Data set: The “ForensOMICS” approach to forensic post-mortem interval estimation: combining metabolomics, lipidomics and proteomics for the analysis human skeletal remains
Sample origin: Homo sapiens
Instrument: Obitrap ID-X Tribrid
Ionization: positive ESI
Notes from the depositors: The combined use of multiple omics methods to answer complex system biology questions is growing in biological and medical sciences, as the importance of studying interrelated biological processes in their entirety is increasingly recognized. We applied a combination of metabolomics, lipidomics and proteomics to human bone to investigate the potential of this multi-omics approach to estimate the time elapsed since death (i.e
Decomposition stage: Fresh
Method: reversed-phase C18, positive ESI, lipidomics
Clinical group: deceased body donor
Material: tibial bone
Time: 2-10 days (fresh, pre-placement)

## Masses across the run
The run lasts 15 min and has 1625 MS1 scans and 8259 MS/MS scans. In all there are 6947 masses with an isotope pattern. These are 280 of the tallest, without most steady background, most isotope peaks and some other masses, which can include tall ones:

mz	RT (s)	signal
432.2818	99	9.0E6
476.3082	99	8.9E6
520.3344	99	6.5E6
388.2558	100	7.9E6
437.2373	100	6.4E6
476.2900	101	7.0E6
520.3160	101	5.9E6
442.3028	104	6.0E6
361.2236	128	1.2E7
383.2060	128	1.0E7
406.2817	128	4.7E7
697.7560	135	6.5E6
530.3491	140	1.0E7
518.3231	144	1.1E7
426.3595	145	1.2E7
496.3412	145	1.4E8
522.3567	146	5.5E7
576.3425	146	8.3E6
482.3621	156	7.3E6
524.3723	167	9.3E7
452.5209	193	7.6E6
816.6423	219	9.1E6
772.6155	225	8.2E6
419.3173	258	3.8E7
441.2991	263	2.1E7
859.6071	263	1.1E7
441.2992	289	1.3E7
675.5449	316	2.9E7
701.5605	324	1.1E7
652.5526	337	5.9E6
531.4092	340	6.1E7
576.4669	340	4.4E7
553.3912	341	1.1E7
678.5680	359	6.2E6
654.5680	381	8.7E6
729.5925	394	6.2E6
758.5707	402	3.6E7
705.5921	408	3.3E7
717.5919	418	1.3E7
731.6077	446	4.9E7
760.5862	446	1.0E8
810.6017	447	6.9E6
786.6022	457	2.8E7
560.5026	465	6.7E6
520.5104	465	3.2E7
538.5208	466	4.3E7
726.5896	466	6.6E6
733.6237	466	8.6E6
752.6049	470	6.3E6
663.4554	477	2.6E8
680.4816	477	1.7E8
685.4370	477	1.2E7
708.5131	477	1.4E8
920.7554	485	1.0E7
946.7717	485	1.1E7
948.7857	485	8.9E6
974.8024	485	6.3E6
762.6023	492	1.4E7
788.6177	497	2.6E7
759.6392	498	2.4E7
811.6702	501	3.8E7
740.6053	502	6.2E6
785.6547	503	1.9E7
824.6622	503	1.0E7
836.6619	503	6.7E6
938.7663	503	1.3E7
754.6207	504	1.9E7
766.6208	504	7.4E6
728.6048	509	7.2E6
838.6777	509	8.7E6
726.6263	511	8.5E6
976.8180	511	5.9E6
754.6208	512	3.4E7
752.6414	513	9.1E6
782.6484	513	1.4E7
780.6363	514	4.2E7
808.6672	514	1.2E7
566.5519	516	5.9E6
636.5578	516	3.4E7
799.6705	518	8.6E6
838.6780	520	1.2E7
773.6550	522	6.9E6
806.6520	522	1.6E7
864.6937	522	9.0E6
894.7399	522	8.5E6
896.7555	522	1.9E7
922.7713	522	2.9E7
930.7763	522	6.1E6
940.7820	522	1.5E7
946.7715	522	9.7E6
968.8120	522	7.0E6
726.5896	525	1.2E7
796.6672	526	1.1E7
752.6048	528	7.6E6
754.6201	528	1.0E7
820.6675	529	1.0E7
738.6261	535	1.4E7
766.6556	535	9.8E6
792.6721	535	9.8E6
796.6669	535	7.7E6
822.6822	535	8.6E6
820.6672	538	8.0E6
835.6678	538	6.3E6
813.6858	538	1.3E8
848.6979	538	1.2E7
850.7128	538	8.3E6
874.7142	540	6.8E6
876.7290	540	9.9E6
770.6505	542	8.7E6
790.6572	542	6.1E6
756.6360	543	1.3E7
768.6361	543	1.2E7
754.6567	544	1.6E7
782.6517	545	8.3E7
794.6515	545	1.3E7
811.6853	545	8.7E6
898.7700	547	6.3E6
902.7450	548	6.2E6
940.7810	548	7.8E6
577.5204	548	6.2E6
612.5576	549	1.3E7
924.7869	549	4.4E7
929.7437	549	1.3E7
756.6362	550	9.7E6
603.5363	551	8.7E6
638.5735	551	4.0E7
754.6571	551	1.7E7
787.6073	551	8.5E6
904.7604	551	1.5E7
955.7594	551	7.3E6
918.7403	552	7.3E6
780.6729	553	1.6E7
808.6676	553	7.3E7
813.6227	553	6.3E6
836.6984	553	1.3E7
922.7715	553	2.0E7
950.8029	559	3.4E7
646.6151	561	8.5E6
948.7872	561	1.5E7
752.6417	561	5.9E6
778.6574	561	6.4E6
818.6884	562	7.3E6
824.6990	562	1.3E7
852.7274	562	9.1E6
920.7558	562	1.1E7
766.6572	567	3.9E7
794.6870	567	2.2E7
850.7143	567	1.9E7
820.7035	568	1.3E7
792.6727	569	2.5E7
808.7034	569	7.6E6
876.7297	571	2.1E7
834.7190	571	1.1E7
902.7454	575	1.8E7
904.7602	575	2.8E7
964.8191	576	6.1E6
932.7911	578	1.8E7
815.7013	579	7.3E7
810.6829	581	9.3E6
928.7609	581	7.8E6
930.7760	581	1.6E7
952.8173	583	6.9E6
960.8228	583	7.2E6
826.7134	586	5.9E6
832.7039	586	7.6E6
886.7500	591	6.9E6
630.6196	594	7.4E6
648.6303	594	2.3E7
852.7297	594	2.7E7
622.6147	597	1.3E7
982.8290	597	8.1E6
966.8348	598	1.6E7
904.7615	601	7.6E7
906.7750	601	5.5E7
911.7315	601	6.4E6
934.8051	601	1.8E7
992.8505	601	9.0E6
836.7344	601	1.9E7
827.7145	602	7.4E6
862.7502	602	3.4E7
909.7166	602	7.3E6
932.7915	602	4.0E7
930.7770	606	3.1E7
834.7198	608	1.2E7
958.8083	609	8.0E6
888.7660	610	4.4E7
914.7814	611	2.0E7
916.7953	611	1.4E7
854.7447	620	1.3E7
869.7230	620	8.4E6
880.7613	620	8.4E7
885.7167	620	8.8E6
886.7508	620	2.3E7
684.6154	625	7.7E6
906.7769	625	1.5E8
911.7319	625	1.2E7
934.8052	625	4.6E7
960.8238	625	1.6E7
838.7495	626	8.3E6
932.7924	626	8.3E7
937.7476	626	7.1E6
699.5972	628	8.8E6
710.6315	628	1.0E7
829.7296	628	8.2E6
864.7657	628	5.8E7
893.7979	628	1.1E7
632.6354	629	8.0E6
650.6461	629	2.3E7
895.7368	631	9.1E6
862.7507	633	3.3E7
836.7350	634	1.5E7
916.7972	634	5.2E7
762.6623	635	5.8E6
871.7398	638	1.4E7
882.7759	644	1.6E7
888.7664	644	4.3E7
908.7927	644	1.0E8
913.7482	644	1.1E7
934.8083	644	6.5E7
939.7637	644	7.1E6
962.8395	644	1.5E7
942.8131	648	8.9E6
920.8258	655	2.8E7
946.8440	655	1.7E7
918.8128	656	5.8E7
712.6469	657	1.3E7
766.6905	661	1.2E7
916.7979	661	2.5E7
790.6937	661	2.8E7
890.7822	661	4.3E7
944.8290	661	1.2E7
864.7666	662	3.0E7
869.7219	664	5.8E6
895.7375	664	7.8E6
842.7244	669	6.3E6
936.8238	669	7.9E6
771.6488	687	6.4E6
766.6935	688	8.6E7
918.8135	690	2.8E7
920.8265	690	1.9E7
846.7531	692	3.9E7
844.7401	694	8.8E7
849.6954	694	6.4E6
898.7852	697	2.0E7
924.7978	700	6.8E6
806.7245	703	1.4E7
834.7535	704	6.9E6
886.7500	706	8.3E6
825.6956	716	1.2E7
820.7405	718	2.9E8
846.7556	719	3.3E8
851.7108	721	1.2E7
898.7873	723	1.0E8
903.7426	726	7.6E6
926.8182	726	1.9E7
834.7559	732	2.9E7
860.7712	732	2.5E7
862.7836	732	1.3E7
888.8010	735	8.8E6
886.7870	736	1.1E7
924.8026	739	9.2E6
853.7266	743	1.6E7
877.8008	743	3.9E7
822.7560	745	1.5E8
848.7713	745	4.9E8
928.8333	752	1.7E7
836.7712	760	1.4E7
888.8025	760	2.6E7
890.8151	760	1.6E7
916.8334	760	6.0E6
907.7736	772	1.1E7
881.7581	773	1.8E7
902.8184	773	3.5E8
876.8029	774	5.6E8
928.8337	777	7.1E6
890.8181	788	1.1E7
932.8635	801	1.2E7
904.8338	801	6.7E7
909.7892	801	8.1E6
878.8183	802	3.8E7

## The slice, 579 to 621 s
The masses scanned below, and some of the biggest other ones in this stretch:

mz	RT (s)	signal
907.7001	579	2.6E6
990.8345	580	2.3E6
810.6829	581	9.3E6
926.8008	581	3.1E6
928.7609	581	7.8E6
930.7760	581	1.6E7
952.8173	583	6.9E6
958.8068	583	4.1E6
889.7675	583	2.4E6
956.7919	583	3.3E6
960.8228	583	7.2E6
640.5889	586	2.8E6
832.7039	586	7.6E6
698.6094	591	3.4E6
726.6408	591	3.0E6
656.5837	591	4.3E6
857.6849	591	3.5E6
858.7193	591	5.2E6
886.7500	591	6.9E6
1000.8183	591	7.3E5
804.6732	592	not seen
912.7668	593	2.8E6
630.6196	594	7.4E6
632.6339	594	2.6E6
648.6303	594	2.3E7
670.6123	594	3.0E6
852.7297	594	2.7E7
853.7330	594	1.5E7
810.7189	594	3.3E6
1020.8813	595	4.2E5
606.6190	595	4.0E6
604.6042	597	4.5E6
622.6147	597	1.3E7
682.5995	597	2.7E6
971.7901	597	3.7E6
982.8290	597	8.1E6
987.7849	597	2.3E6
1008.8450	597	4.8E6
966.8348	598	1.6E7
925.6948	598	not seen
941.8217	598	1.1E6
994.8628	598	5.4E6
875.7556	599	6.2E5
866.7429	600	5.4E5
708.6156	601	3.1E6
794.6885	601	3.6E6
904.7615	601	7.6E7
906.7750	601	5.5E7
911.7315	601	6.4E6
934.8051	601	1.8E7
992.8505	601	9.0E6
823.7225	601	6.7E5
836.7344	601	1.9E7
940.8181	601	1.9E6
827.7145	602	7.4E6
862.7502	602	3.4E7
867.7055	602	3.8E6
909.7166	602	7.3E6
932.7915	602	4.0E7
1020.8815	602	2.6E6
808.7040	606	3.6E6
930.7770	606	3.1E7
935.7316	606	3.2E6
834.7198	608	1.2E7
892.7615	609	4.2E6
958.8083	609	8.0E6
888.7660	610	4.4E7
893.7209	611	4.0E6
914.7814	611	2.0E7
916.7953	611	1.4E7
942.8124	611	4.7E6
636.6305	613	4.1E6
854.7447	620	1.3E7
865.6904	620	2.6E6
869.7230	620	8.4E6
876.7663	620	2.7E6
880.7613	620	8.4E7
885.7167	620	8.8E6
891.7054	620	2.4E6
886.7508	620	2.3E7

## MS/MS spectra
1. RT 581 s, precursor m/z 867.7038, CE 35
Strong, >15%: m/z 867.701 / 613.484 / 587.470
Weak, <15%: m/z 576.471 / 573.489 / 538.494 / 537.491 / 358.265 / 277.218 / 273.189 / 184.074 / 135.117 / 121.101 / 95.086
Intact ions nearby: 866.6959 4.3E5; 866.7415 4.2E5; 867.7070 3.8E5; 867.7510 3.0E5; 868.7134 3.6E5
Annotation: Fragments with one fitting formula: 135.117 C10H15+, 121.101 C9H13+, 95.086 C7H11+. No formula scored well. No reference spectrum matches.

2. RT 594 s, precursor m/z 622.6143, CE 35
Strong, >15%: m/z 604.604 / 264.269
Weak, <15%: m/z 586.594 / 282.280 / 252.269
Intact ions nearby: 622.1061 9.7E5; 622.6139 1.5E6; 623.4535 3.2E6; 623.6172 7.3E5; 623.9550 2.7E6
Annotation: Assigned ions: 604.604 C40H78NO2+, 282.280 C18H36NO+, 264.269 C18H34N+, 252.269 C17H34N+. A weak lead: Cer 40:1;O2, C40H79NO3, [M+H]+. Confidence 0.55. The spectrum may be mixed.

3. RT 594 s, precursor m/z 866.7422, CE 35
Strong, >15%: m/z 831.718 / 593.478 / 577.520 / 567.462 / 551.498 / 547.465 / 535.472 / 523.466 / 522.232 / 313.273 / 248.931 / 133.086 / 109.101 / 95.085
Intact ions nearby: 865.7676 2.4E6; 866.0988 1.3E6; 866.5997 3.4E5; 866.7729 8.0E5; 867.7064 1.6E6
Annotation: Ion formula probably C52H100NO8+.

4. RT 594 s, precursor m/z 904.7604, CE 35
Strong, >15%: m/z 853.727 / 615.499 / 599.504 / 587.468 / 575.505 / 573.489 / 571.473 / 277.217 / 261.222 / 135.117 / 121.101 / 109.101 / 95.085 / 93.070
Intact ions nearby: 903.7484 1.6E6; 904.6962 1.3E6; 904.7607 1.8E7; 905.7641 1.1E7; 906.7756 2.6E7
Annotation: Fragment formulas: 575.505 C37H67O4+, 571.473 C37H63O4+. Ion formula probably C55H102NO8+.

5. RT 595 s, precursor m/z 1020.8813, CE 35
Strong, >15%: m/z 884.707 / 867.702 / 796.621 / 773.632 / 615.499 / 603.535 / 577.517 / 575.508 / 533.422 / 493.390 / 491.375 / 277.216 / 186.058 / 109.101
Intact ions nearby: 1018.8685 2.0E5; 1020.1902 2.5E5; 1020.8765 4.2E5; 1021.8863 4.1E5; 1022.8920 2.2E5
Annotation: Fragments with one fitting formula: 109.101 C8H13+. No formula scored well. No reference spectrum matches.

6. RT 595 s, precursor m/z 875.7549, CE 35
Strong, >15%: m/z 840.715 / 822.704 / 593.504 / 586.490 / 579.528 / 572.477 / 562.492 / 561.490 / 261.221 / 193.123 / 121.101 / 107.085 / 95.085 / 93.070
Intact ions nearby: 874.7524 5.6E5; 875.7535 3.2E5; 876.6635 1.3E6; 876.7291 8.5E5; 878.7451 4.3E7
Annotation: Neutral losses: H2O + NH3 to 840.715. Fragments with one fitting formula: 121.101 C9H13+, 107.085 C8H11+, 95.085 C7H11+, 93.070 C7H9+. No formula scored well. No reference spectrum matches.

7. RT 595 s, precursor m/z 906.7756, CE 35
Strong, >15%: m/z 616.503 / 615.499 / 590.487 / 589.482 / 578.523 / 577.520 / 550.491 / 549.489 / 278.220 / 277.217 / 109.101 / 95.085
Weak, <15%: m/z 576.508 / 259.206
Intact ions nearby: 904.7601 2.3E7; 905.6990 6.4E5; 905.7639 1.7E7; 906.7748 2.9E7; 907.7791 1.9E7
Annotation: Composition C55H104NO8+; not identified further.

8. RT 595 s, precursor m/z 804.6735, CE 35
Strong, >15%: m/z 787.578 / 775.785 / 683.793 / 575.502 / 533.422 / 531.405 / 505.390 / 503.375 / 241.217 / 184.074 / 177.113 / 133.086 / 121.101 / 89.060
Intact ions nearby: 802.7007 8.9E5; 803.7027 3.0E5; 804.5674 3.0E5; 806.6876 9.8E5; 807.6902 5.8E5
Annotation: Fragments with one fitting formula: 121.101 C9H13+, 89.060 C4H9O2+. No formula scored well. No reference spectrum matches.

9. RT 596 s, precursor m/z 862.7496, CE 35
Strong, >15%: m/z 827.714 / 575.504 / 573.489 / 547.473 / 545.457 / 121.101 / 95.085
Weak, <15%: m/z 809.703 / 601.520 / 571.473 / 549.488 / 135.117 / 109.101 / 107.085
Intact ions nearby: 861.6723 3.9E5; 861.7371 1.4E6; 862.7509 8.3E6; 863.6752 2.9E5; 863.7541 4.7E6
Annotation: Neutral losses: H2O + NH3 to 827.714. Ion formula probably C53H100NO7+.

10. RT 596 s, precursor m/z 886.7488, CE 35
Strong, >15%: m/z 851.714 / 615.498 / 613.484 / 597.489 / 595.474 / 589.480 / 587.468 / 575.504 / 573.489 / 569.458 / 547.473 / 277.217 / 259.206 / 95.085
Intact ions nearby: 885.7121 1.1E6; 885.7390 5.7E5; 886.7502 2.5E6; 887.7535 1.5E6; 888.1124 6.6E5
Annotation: Ion formula probably C55H100NO7+.

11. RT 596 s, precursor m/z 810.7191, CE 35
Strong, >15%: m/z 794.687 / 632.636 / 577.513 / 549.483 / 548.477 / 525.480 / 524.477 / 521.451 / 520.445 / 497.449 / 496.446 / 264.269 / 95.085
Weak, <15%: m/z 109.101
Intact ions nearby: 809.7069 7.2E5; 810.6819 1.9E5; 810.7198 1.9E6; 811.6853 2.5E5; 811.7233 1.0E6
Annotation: Fragment formulas: 794.687 C48H92NO7+, 632.636 C42H82NO2+, 264.269 C18H34N+, 109.101 C8H13+, 95.085 C7H11+. Likely formula C49H95NO7 ([M+H]+, ion C49H96NO7+).

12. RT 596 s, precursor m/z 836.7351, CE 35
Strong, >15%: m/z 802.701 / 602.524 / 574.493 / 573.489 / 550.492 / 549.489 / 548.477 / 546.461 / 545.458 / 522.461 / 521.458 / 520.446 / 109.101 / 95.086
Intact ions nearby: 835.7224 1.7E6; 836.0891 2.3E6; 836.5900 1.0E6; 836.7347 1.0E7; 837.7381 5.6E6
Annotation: Composition C51H98NO7+; not identified further.

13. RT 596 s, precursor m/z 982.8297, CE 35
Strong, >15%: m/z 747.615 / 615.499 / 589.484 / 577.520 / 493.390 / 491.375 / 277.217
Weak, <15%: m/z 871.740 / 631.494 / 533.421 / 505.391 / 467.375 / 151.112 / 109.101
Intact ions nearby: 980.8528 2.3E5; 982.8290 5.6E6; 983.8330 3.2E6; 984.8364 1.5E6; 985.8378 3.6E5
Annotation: Fragments with one fitting formula: 151.112 C10H15O+, 109.101 C8H13+. No formula scored well. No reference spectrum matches.

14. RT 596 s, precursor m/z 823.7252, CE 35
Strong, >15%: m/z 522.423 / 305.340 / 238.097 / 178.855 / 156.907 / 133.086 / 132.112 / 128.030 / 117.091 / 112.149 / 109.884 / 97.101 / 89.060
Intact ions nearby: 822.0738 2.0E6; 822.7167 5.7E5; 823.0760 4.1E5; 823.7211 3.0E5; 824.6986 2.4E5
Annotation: Fragments with one fitting formula: 117.091 C6H13O2+, 97.101 C7H13+, 89.060 C4H9O2+. No formula scored well. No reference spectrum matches. The spectrum may be mixed.

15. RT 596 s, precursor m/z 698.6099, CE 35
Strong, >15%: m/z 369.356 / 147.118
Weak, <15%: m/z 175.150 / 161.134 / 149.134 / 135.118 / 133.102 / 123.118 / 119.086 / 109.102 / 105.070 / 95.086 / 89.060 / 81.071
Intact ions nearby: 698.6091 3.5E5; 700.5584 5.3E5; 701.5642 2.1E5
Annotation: Fragments with one fitting formula: 119.086 C9H11+, 95.086 C7H11+, 89.060 C4H9O2+, 81.071 C6H9+. No formula scored well. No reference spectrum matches.

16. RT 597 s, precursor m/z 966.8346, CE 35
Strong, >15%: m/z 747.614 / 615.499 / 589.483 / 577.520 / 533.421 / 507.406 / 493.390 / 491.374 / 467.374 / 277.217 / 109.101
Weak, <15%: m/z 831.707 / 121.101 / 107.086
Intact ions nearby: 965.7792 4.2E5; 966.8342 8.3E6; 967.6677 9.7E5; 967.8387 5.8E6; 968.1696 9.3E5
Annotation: Fragments with one fitting formula: 121.101 C9H13+, 109.101 C8H13+, 107.086 C8H11+. No formula scored well. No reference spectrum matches.

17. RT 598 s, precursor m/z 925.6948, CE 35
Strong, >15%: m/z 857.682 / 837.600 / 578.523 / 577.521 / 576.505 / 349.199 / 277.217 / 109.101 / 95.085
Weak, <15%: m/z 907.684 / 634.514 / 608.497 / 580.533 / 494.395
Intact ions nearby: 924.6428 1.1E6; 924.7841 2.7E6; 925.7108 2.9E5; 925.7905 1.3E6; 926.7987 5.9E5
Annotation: Neutral losses: H2O to 907.684. Ion formula probably C55H98KO8+. Confidence 0.81. Likely class: Glycerolipids. Another ion of the same compound would help confirm this.

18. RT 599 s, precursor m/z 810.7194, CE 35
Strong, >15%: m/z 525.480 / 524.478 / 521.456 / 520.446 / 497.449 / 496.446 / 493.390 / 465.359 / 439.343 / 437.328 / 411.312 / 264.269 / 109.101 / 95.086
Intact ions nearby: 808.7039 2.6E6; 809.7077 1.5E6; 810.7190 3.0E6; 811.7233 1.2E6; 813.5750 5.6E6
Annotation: Likely formula C49H95NO7 ([M+H]+, ion C49H96NO7+). A better scan would help confirm this. Confidence 0.72.
Candidates for C49H95NO7 [M+H]+, with the chance of each: CCCCCCCCCCCCCC=CC(O)C(COC1CC(CO)C(O)C(O)C1O)NC(=O)CCCCCCCCCCCCCCCCCCCCCCC (in silico) 0.05; CCCCCCCCCCCCCC=CC(O)C(COC1OC(CO)C(O)C(O)C1C)NC(=O)CCCCCCCCCCCCCCCCCCCCCCC (in silico) 0.05; something else 0.90

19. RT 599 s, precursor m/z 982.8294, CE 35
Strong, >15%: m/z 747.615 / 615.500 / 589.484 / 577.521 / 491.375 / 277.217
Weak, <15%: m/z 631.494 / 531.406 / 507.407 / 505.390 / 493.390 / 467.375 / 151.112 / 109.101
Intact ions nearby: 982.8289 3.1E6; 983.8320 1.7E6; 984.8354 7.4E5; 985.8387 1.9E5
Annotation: Fragments with one fitting formula: 151.112 C10H15O+, 109.101 C8H13+. No formula scored well. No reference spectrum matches.

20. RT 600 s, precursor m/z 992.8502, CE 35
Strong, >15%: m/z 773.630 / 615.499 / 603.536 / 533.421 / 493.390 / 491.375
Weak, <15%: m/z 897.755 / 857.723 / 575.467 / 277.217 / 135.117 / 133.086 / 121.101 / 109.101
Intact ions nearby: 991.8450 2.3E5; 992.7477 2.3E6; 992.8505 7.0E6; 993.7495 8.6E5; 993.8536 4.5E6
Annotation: Fragments with one fitting formula: 135.117 C10H15+, 121.101 C9H13+, 109.101 C8H13+. No formula scored well. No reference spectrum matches.

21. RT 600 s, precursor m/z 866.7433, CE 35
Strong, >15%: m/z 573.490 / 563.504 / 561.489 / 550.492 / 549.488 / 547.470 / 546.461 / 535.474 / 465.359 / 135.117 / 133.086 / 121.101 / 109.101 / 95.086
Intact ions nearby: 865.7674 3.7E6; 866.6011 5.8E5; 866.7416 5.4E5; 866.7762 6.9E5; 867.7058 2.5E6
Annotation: Ion formula probably C52H100NO8+. The spectrum may be mixed.

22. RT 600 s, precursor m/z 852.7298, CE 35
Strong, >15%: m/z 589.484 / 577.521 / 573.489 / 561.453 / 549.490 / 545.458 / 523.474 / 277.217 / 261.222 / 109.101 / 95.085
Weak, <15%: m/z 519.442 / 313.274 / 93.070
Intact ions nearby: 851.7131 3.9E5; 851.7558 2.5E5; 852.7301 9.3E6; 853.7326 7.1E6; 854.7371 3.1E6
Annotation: Likely formula C51H94O8 ([M+NH4]+, ion C51H98NO8+). Confidence 0.82.

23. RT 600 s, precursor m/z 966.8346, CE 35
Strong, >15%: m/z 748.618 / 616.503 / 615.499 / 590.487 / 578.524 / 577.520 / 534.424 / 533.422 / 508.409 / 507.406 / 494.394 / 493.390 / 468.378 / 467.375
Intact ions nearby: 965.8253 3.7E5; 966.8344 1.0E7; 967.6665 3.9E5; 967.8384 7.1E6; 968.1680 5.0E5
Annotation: No formula scored well. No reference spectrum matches.

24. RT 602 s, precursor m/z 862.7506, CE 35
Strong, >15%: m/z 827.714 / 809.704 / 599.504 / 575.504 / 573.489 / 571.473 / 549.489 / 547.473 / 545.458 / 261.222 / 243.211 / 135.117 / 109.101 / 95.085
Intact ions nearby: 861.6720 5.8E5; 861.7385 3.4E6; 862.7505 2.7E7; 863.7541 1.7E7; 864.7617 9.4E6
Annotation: Neutral losses: H2O + NH3 to 827.714. Peaks explained: 827.714 C53H95O6+, 573.489 C37H65O4+, 549.489 C35H65O4+, 545.458 C35H61O4+. Likely formula C53H96O7 ([M+NH4]+, ion C53H100NO7+). Confidence 0.96. Likely class: Glycerolipids.

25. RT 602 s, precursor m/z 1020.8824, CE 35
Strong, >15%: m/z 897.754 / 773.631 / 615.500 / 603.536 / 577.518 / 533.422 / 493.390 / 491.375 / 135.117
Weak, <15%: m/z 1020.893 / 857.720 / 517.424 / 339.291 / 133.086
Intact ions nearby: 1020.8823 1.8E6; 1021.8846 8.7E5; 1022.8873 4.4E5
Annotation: Fragments with one fitting formula: 135.117 C10H15+. No formula scored well. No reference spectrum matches.

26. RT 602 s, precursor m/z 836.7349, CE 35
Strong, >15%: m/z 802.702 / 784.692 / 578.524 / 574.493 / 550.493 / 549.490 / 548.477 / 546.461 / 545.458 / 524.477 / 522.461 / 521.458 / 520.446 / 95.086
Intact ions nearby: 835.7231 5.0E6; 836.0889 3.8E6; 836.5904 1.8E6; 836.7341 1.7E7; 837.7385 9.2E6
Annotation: Composition C51H98NO7+; not identified further.

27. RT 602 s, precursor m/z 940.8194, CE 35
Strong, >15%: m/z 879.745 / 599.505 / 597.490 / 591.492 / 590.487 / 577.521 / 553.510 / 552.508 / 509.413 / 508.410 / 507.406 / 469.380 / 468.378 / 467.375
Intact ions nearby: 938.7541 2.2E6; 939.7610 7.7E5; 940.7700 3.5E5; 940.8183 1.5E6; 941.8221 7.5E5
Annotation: No formula scored well. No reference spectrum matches.

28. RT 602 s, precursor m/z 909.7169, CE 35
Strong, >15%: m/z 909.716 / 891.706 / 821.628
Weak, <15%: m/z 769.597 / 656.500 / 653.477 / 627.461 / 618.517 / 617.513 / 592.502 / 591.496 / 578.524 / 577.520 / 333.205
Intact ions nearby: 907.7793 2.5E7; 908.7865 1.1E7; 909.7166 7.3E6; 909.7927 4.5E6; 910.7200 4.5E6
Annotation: Neutral losses: H2O to 891.706. Ion formula probably C55H98NaO8+.

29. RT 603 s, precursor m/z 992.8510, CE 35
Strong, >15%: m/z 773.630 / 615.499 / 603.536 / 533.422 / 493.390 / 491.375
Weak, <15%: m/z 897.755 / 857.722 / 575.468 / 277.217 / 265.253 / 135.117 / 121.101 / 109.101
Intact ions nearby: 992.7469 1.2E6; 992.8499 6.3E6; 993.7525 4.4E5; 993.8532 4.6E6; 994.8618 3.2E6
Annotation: Fragments with one fitting formula: 135.117 C10H15+, 121.101 C9H13+, 109.101 C8H13+. No formula scored well. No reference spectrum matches.

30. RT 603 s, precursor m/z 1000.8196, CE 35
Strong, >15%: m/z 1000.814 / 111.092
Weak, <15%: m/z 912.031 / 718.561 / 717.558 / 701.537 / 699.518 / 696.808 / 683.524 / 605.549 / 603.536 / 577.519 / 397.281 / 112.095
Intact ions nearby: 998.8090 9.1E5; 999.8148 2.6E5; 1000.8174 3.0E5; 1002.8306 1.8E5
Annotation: Fragments with one fitting formula: 111.092 C6H11N2+. No formula scored well. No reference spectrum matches.

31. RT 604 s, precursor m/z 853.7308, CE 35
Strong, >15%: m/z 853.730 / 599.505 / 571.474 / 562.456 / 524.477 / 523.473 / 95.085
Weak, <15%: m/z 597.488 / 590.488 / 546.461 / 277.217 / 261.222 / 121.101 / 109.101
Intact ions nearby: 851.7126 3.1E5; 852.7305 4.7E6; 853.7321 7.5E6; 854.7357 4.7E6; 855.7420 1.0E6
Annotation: Ion formula probably C55H97O6+. A better scan would help confirm this. Confidence 0.82.

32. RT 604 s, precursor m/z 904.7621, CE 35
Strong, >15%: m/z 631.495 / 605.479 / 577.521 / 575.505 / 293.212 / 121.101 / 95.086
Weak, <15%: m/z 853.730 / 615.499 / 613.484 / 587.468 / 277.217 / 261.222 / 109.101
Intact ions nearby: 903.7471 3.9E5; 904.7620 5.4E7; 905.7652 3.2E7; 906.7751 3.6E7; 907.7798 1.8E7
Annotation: Ion formula probably C55H102NO8+.

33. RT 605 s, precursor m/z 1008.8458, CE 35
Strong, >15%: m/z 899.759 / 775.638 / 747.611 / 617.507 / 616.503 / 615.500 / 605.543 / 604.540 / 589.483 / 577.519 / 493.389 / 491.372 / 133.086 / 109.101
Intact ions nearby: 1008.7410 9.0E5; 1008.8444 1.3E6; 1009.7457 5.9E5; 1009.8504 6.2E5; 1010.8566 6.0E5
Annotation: Fragments with one fitting formula: 109.101 C8H13+. No formula scored well. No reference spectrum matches.

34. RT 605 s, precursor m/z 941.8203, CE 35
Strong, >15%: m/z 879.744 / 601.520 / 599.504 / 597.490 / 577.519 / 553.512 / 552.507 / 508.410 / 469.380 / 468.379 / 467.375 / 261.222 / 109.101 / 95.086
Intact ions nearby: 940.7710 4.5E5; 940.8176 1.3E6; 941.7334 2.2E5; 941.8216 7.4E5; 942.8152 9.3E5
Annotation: Fragments with one fitting formula: 109.101 C8H13+, 95.086 C7H11+. No formula scored well. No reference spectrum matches.

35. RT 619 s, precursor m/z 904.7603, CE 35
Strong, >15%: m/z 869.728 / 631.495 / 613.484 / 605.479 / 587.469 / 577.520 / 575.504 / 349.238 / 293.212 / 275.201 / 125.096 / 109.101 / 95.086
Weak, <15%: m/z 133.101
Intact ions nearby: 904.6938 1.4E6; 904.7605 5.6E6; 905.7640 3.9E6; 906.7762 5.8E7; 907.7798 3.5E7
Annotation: Peaks explained: 631.495 C39H67O6+, 605.479 C37H65O6+, 587.469 C37H63O5+, 577.520 C37H69O4+, 293.212 C18H29O3+, 275.201 C18H27O2+. Ion formula probably C55H102NO8+.

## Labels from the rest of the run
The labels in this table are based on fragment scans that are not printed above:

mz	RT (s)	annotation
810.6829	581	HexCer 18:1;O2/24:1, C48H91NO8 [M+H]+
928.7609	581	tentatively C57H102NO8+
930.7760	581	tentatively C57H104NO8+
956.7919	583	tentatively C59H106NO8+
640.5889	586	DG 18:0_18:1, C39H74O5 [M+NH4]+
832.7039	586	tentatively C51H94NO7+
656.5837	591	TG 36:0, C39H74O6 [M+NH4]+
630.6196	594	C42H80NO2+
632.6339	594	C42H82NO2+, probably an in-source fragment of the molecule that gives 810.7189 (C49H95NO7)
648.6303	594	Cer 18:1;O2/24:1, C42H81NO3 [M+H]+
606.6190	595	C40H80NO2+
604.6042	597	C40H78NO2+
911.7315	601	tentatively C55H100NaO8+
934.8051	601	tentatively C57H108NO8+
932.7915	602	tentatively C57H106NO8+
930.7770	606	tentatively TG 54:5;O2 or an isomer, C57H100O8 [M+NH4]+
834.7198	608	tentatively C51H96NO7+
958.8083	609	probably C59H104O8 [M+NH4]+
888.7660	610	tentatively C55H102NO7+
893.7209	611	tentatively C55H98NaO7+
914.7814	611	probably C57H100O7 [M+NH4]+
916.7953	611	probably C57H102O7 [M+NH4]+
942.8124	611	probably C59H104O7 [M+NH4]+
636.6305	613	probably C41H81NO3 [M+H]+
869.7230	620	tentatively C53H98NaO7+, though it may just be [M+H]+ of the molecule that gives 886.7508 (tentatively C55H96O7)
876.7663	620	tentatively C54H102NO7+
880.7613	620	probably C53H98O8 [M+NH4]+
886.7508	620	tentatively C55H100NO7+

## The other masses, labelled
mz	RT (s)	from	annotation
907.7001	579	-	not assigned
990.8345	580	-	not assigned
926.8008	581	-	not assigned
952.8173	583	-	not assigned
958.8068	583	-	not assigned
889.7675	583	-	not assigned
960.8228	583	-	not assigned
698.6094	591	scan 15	not assigned
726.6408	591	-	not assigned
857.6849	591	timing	probably [M+Na]+ of the molecule that gives 852.7297 (C51H94O8)
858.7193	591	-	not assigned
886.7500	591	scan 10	tentatively C55H100NO7+
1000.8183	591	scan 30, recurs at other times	not assigned (perhaps background, or a peak's tail)
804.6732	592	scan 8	not assigned
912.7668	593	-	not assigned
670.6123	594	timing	probably [M+Na]+ of the molecule that gives 648.6303 (Cer 18:1;O2/24:1)
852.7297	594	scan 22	probably C51H94O8 [M+NH4]+
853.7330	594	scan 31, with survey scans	probably an isotope peak of 852.7297, and not the ion that its scan alone suggests
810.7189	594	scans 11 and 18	probably C49H95NO7 [M+H]+
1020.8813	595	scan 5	not assigned
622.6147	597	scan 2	tentatively Cer 40:1;O2, C40H79NO3 [M+H]+ (the spectrum may be mixed)
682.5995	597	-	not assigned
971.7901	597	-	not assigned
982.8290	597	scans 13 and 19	not assigned
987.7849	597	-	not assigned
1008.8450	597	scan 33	not assigned
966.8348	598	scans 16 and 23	not assigned
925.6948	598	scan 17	tentatively C55H98KO8+ (not in the survey scan, so doubtful)
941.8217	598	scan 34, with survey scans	probably an isotope peak of 940.8181
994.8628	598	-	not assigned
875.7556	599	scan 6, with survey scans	probably an isotope peak of 874.7532
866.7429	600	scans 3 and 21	tentatively C52H100NO8+
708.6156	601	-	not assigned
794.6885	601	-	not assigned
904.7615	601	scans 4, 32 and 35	tentatively C55H102NO8+
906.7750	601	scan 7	probably C55H104NO8+
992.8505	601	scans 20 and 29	not assigned
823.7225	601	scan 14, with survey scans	probably an isotope peak of 822.7188
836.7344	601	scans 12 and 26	probably C51H98NO7+
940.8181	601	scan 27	not assigned
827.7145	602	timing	probably [M+H-H2O]+ of the molecule that gives 862.7502 (C53H96O7)
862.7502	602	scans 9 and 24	probably C53H96O7 [M+NH4]+
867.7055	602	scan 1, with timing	probably [M+Na]+ of the molecule that gives 862.7502 (C53H96O7)
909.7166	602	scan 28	tentatively C55H98NaO8+
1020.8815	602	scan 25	not assigned
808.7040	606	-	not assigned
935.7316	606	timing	probably [M+Na]+ of the molecule that gives 930.7770 (tentatively TG 54:5;O2 or an isomer)
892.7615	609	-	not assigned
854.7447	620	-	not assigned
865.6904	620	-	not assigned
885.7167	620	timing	probably [M+Na]+ of the molecule that gives 880.7613 (C53H98O8)
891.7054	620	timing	probably [M+Na]+ of the molecule that gives 886.7508 (tentatively C55H96O7)

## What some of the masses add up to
- At 594 s, 2 masses probably come from one molecule, Cer 18:1;O2/24:1 (C42H81NO3): 648.6303 [M+H]+ and 670.6123 [M+Na]+.
- At 594 s, 2 masses probably come from one molecule, C51H94O8: 852.7297 [M+NH4]+ and 857.6849 [M+Na]+.
- At 594 s, 2 masses probably come from one molecule, C49H95NO7: 810.7189 [M+H]+ and 632.6339 fragment.
- At 602 s, 3 masses probably come from one molecule, C53H96O7: 862.7502 [M+NH4]+, 867.7055 [M+Na]+ and 827.7145 [M+H-H2O]+.
- At 606 s, 2 masses probably come from one molecule, tentatively TG 54:5;O2 or an isomer (C57H100O8): 930.7770 [M+NH4]+ and 935.7316 [M+Na]+.
- At 620 s, 2 masses probably come from one molecule, C53H98O8: 880.7613 [M+NH4]+ and 885.7167 [M+Na]+.
- At 620 s, 2 masses probably come from one molecule, C55H96O7: 886.7508 [M+NH4]+ and 891.7054 [M+Na]+.